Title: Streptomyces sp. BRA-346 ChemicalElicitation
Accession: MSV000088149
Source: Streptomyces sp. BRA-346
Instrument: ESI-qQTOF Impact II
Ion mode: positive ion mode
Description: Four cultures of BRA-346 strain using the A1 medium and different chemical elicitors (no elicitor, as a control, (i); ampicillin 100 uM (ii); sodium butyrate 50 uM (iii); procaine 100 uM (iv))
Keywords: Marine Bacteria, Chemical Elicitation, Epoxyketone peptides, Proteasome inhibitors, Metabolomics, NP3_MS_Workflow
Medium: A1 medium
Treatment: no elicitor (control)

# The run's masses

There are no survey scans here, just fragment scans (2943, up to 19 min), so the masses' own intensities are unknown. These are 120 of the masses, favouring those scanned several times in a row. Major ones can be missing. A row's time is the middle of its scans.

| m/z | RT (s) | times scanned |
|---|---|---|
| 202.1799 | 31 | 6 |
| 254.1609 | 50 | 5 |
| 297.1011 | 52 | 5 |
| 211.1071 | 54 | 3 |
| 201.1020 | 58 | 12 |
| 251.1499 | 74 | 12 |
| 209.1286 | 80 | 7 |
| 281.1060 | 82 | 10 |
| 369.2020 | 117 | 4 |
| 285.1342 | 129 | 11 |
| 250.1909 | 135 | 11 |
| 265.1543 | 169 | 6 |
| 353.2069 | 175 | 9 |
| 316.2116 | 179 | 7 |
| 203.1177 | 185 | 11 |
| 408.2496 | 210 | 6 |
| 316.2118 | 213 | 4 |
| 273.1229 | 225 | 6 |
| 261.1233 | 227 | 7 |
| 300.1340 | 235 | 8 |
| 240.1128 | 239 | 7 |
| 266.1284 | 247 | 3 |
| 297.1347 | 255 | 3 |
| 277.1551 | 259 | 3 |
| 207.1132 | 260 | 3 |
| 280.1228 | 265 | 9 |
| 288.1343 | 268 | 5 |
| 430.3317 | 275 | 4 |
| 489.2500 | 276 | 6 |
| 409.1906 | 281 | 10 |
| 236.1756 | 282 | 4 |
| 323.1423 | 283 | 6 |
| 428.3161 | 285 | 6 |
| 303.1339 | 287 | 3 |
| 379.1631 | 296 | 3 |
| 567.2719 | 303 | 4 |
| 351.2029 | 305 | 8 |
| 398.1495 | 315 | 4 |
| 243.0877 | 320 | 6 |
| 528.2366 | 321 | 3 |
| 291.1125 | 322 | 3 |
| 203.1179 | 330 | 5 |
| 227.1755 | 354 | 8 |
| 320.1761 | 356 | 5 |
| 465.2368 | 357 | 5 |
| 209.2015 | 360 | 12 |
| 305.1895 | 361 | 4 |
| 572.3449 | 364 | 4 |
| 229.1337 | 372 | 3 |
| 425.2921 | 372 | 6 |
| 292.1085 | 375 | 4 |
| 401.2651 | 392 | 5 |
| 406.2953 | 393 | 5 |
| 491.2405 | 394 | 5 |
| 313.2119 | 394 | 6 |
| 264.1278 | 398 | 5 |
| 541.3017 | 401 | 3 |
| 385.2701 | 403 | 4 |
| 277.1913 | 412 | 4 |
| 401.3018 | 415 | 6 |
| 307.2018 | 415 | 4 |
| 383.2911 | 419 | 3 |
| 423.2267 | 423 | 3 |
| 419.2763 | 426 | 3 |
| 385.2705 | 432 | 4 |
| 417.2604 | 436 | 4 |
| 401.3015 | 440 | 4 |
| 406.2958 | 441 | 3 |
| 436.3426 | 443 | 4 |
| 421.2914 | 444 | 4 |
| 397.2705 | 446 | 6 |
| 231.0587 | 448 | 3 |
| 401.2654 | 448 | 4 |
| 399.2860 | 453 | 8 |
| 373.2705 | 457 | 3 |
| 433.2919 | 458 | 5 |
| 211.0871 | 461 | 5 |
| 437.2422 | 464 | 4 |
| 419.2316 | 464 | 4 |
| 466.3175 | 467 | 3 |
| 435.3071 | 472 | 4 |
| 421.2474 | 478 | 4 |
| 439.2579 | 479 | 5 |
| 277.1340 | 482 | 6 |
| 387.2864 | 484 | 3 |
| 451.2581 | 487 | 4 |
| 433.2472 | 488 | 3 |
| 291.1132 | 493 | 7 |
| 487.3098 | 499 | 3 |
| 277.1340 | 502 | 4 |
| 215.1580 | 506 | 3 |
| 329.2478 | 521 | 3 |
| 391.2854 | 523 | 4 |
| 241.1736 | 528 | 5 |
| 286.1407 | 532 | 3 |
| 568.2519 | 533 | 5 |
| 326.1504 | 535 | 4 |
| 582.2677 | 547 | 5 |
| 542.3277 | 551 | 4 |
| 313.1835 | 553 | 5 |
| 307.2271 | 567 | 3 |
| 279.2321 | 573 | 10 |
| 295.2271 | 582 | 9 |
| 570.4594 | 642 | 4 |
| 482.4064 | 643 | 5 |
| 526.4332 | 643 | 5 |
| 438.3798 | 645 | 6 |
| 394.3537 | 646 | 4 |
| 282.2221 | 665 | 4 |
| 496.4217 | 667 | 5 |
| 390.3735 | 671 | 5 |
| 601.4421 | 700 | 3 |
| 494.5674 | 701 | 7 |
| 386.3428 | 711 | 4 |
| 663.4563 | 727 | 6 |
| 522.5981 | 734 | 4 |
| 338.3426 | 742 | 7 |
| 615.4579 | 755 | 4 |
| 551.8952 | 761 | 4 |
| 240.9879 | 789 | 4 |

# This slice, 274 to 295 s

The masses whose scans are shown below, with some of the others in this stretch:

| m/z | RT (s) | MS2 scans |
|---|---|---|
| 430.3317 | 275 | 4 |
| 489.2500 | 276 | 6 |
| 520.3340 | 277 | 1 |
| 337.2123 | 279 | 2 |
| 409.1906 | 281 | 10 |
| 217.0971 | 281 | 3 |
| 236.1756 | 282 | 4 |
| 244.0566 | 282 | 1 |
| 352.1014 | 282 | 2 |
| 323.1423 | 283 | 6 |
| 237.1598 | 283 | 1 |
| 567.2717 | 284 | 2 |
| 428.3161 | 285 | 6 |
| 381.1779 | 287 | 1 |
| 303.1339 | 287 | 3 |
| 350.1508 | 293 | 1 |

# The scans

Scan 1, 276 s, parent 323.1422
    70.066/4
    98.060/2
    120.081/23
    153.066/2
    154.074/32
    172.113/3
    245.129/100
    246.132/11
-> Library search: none. Candidate ion formulas, none certain: C16H23N2O3S+, score 0.39. Fragments with one fitting formula: 120.081 C8H10N+.

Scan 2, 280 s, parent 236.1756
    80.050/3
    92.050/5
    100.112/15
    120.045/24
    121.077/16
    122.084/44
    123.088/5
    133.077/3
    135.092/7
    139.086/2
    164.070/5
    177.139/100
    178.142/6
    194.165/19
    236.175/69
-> Best ion formula, uncertain: C13H22N3O+. Confidence 0.68.
Assigned peaks: 236.175 C13H22N3O+ (precursor); 194.165 C11H20N3+ (loss of C2H2O); 177.139 C11H17N2+ (loss of C2H5NO); 135.092 C8H11N2+ (loss of C5H11NO); 122.084 C7H10N2+•; 121.077 C7H9N2+ (loss of C6H13NO); 120.045 C7H6NO+ (loss of C6H16N2); 100.112 C6H14N+ (loss of C7H8N2O); 92.050 C6H6N+ (loss of C7H16N2O)

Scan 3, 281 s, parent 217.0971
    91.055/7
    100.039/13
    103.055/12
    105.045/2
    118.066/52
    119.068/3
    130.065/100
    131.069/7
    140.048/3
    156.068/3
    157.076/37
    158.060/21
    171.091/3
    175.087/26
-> [M+H]+ of C12H12N2O2, probably N-Acetyl-beta-oxotryptamine, CC(=O)NCC(=O)c1c[nH]c2ccccc12. Confidence 0.71. Class: Indoles and derivatives.
Assigned peaks: 175.087 C10H11N2O+ (loss of C2H2O); 158.060 C10H8NO+ from *CC(=O)c1c[nH]c2ccccc12; 157.076 C10H9N2+ (loss of C2H4O2); 130.065 C9H8N+ indolylmethyl (quinolinium); 118.066 C8H8N+ from *c1c[nH]c2ccccc12; 103.055 C8H7+ (loss of C4H6N2O2); 100.039 C4H6NO2+ from *C(=O)CNC(C)=O; 91.055 C7H7+ (loss of C5H6N2O2)
Structure candidates for C12H12N2O2 [M+H]+, most likely first: N-Acetyl-beta-oxotryptamine, CC(=O)NCC(=O)c1c[nH]c2ccccc12 (71%); N-[(1S)-1-(1H-indol-3-yl)-2-oxoethyl]acetamide, CC(=O)NC(C=O)c1c[nH]c2ccccc12 (4%); something else (25%)

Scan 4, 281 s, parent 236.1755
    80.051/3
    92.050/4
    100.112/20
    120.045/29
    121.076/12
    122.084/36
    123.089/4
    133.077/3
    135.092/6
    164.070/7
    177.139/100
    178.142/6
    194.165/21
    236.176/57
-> Best ion formula, uncertain: C13H22N3O+. Confidence 0.68.
Assigned peaks: 236.176 C13H22N3O+ (precursor); 194.165 C11H20N3+ (loss of C2H2O); 177.139 C11H17N2+ (loss of C2H5NO); 135.092 C8H11N2+ (loss of C5H11NO); 122.084 C7H10N2+•; 121.076 C7H9N2+ (loss of C6H13NO); 120.045 C7H6NO+ (loss of C6H16N2); 100.112 C6H14N+ (loss of C7H8N2O); 92.050 C6H6N+ (loss of C7H16N2O)

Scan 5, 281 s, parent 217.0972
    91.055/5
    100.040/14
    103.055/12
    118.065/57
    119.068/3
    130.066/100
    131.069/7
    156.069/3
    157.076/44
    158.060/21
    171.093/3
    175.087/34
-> [M+H]+ of C12H12N2O2, probably N-Acetyl-beta-oxotryptamine, CC(=O)NCC(=O)c1c[nH]c2ccccc12. Confidence 0.71.
Assigned peaks: 175.087 C10H11N2O+ (loss of C2H2O); 158.060 C10H8NO+ from *CC(=O)c1c[nH]c2ccccc12; 157.076 C10H9N2+ (loss of C2H4O2); 130.066 C9H8N+ indolylmethyl (quinolinium); 118.065 C8H8N+ from *c1c[nH]c2ccccc12; 103.055 C8H7+ (loss of C4H6N2O2); 100.040 C4H6NO2+ from *C(=O)CNC(C)=O; 91.055 C7H7+ (loss of C5H6N2O2)
Structure candidates for C12H12N2O2 [M+H]+, most likely first: N-Acetyl-beta-oxotryptamine, CC(=O)NCC(=O)c1c[nH]c2ccccc12 (71%); N-[(1S)-1-(1H-indol-3-yl)-2-oxoethyl]acetamide, CC(=O)NC(C=O)c1c[nH]c2ccccc12 (4%); something else (25%)

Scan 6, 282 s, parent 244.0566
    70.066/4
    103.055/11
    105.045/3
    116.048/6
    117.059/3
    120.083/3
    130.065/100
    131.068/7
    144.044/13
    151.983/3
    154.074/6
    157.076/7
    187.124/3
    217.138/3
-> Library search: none. No formula scored well. Fragments with one fitting formula: 130.065 C9H8N+, 103.055 C8H7+.

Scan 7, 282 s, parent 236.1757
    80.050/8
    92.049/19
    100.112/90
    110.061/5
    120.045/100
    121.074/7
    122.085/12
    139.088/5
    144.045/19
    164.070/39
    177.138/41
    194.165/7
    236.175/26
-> [M+H]+ of C13H21N3O; best candidate, uncertain: Procainamide, CCN(CC)CCNC(=O)c1ccc(N)cc1. Confidence 0.50.
Assigned peaks: 236.175 C13H22N3O+ (precursor); 194.165 C11H20N3+ (loss of C2H2O); 139.088 C7H11N2O+ (loss of C6H11N); 122.085 C7H10N2+•; 120.045 C7H6NO+ (loss of C6H16N2); 110.061 C6H8NO+ (loss of C7H14N2); 100.112 C6H14N+ (loss of C7H8N2O); 80.050 C5H6N+ (loss of C8H16N2O)
Structure candidates for C13H21N3O [M+H]+, most likely first: Procainamide, CCN(CC)CCNC(=O)c1ccc(N)cc1 (50%); 4-amino-N-(6-aminohexyl)benzamide, NCCCCCCNC(=O)c1ccc(N)cc1 (21%); something else (29%)

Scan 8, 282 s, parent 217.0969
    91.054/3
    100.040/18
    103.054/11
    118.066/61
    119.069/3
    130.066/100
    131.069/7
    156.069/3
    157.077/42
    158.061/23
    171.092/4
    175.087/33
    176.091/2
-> [M+H]+ of C12H12N2O2, probably N-Acetyl-beta-oxotryptamine, CC(=O)NCC(=O)c1c[nH]c2ccccc12. Confidence 0.71.
Assigned peaks: 175.087 C10H11N2O+ (loss of C2H2O); 158.061 C10H8NO+ from *CC(=O)c1c[nH]c2ccccc12; 157.077 C10H9N2+ (loss of C2H4O2); 130.066 C9H8N+ indolylmethyl (quinolinium); 118.066 C8H8N+ from *c1c[nH]c2ccccc12; 103.054 C8H7+ (loss of C4H6N2O2); 100.040 C4H6NO2+ from *C(=O)CNC(C)=O
Structure candidates for C12H12N2O2 [M+H]+, most likely first: N-Acetyl-beta-oxotryptamine, CC(=O)NCC(=O)c1c[nH]c2ccccc12 (71%); N-[(1S)-1-(1H-indol-3-yl)-2-oxoethyl]acetamide, CC(=O)NC(C=O)c1c[nH]c2ccccc12 (4%); something else (25%)

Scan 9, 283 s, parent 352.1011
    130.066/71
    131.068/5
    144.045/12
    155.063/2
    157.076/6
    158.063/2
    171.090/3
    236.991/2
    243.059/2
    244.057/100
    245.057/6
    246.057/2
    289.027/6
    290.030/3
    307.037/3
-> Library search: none. No formula scored well. Fragments with one fitting formula: 157.076 C10H9N2+, 130.066 C9H8N+.

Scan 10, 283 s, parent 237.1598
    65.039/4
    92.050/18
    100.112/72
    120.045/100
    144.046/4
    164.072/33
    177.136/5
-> [M+H]+ of C13H20N2O2, probably Procaine, CCN(CC)CCOC(=O)c1ccc(N)cc1. Confidence 0.88.
Assigned peaks: 164.072 C9H10NO2+ from *CCOC(=O)c1ccc(N)cc1; 120.045 C7H6NO+ from *C(=O)c1ccc(N)cc1; 100.112 C6H14N+ (loss of C7H7NO2); 92.050 C6H6N+ (loss of C7H15NO2); 65.039 C5H5+ (loss of C8H16N2O2)
Structure candidates for C13H20N2O2 [M+H]+, most likely first: Procaine, CCN(CC)CCOC(=O)c1ccc(N)cc1 (88%); Metabutethamine, CC(C)CNCCOC(=O)c1cccc(N)c1 (4%); something else (8%)

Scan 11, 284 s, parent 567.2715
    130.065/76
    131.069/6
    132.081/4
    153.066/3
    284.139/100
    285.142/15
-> The ion is C32H35N6O4+. Confidence 1.00.
Assigned peaks: 130.065 C9H8N+

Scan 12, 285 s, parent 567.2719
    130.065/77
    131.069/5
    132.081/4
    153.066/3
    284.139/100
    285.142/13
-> The ion is C32H35N6O4+. Confidence 1.00.
Assigned peaks: 130.065 C9H8N+

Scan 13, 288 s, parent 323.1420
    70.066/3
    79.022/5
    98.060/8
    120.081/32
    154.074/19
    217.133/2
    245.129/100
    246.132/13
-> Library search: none. Candidate ion formulas, none certain: C16H23N2O3S+, score 0.32. Fragments with one fitting formula: 120.081 C8H10N+.

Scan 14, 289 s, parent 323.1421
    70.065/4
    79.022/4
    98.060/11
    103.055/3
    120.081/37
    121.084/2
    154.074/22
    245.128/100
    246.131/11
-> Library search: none. Candidate ion formulas, none certain: C16H23N2O3S+, score 0.32. Fragments with one fitting formula: 120.081 C8H10N+.

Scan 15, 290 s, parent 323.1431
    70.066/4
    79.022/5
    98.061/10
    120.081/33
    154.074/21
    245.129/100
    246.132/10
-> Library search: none. Candidate ion formulas, none certain: C16H23N2O3S+, score 0.59. Top candidate: [M+H]+ of C16H22N2O3S. Under C16H23N2O3S+: assigned ions: 245.129 C14H17N2O2+, 120.081 C8H10N+, 98.061 C5H8NO+, 79.022 C2H7OS+.

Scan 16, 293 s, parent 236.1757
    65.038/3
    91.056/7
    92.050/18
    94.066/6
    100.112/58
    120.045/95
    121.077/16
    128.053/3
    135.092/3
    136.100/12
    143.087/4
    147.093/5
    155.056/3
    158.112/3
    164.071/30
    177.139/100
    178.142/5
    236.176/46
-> [M+H]+ of C13H21N3O; best candidate, uncertain: Procainamide, CCN(CC)CCNC(=O)c1ccc(N)cc1. Confidence 0.50.
Assigned peaks: 236.176 C13H22N3O+ (precursor); 177.139 C11H17N2+ (loss of C2H5NO); 147.093 C9H11N2+ (loss of C4H11NO); 136.100 C8H12N2+•; 121.077 C7H9N2+ (loss of C6H13NO); 120.045 C7H6NO+ (loss of C6H16N2); 100.112 C6H14N+ (loss of C7H8N2O); 94.066 C6H8N+ (loss of C7H14N2O); 92.050 C6H6N+ (loss of C7H16N2O)
Structure candidates for C13H21N3O [M+H]+, most likely first: Procainamide, CCN(CC)CCNC(=O)c1ccc(N)cc1 (50%); 4-amino-N-(6-aminohexyl)benzamide, NCCCCCCNC(=O)c1ccc(N)cc1 (21%); something else (29%)

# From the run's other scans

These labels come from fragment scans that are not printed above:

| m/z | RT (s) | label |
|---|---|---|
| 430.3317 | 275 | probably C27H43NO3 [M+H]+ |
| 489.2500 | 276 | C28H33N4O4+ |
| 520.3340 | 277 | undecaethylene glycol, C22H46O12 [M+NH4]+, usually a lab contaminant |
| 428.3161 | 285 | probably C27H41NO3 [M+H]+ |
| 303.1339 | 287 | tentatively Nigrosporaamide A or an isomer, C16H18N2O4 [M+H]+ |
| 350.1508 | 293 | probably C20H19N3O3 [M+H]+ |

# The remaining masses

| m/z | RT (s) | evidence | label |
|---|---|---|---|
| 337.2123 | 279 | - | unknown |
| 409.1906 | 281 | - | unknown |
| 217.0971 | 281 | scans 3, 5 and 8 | likely N-Acetyl-beta-oxotryptamine, C12H12N2O2 [M+H]+ |
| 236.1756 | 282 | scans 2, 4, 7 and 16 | tentatively Procainamide, C13H21N3O [M+H]+ |
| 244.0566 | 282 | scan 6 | unknown |
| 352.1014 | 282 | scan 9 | unknown |
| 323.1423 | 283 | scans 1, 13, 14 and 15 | unknown |
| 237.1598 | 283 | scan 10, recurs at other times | likely Procaine, C13H20N2O2 [M+H]+ (perhaps background, or a peak's tail) |
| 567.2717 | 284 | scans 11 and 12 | C32H35N6O4+ |
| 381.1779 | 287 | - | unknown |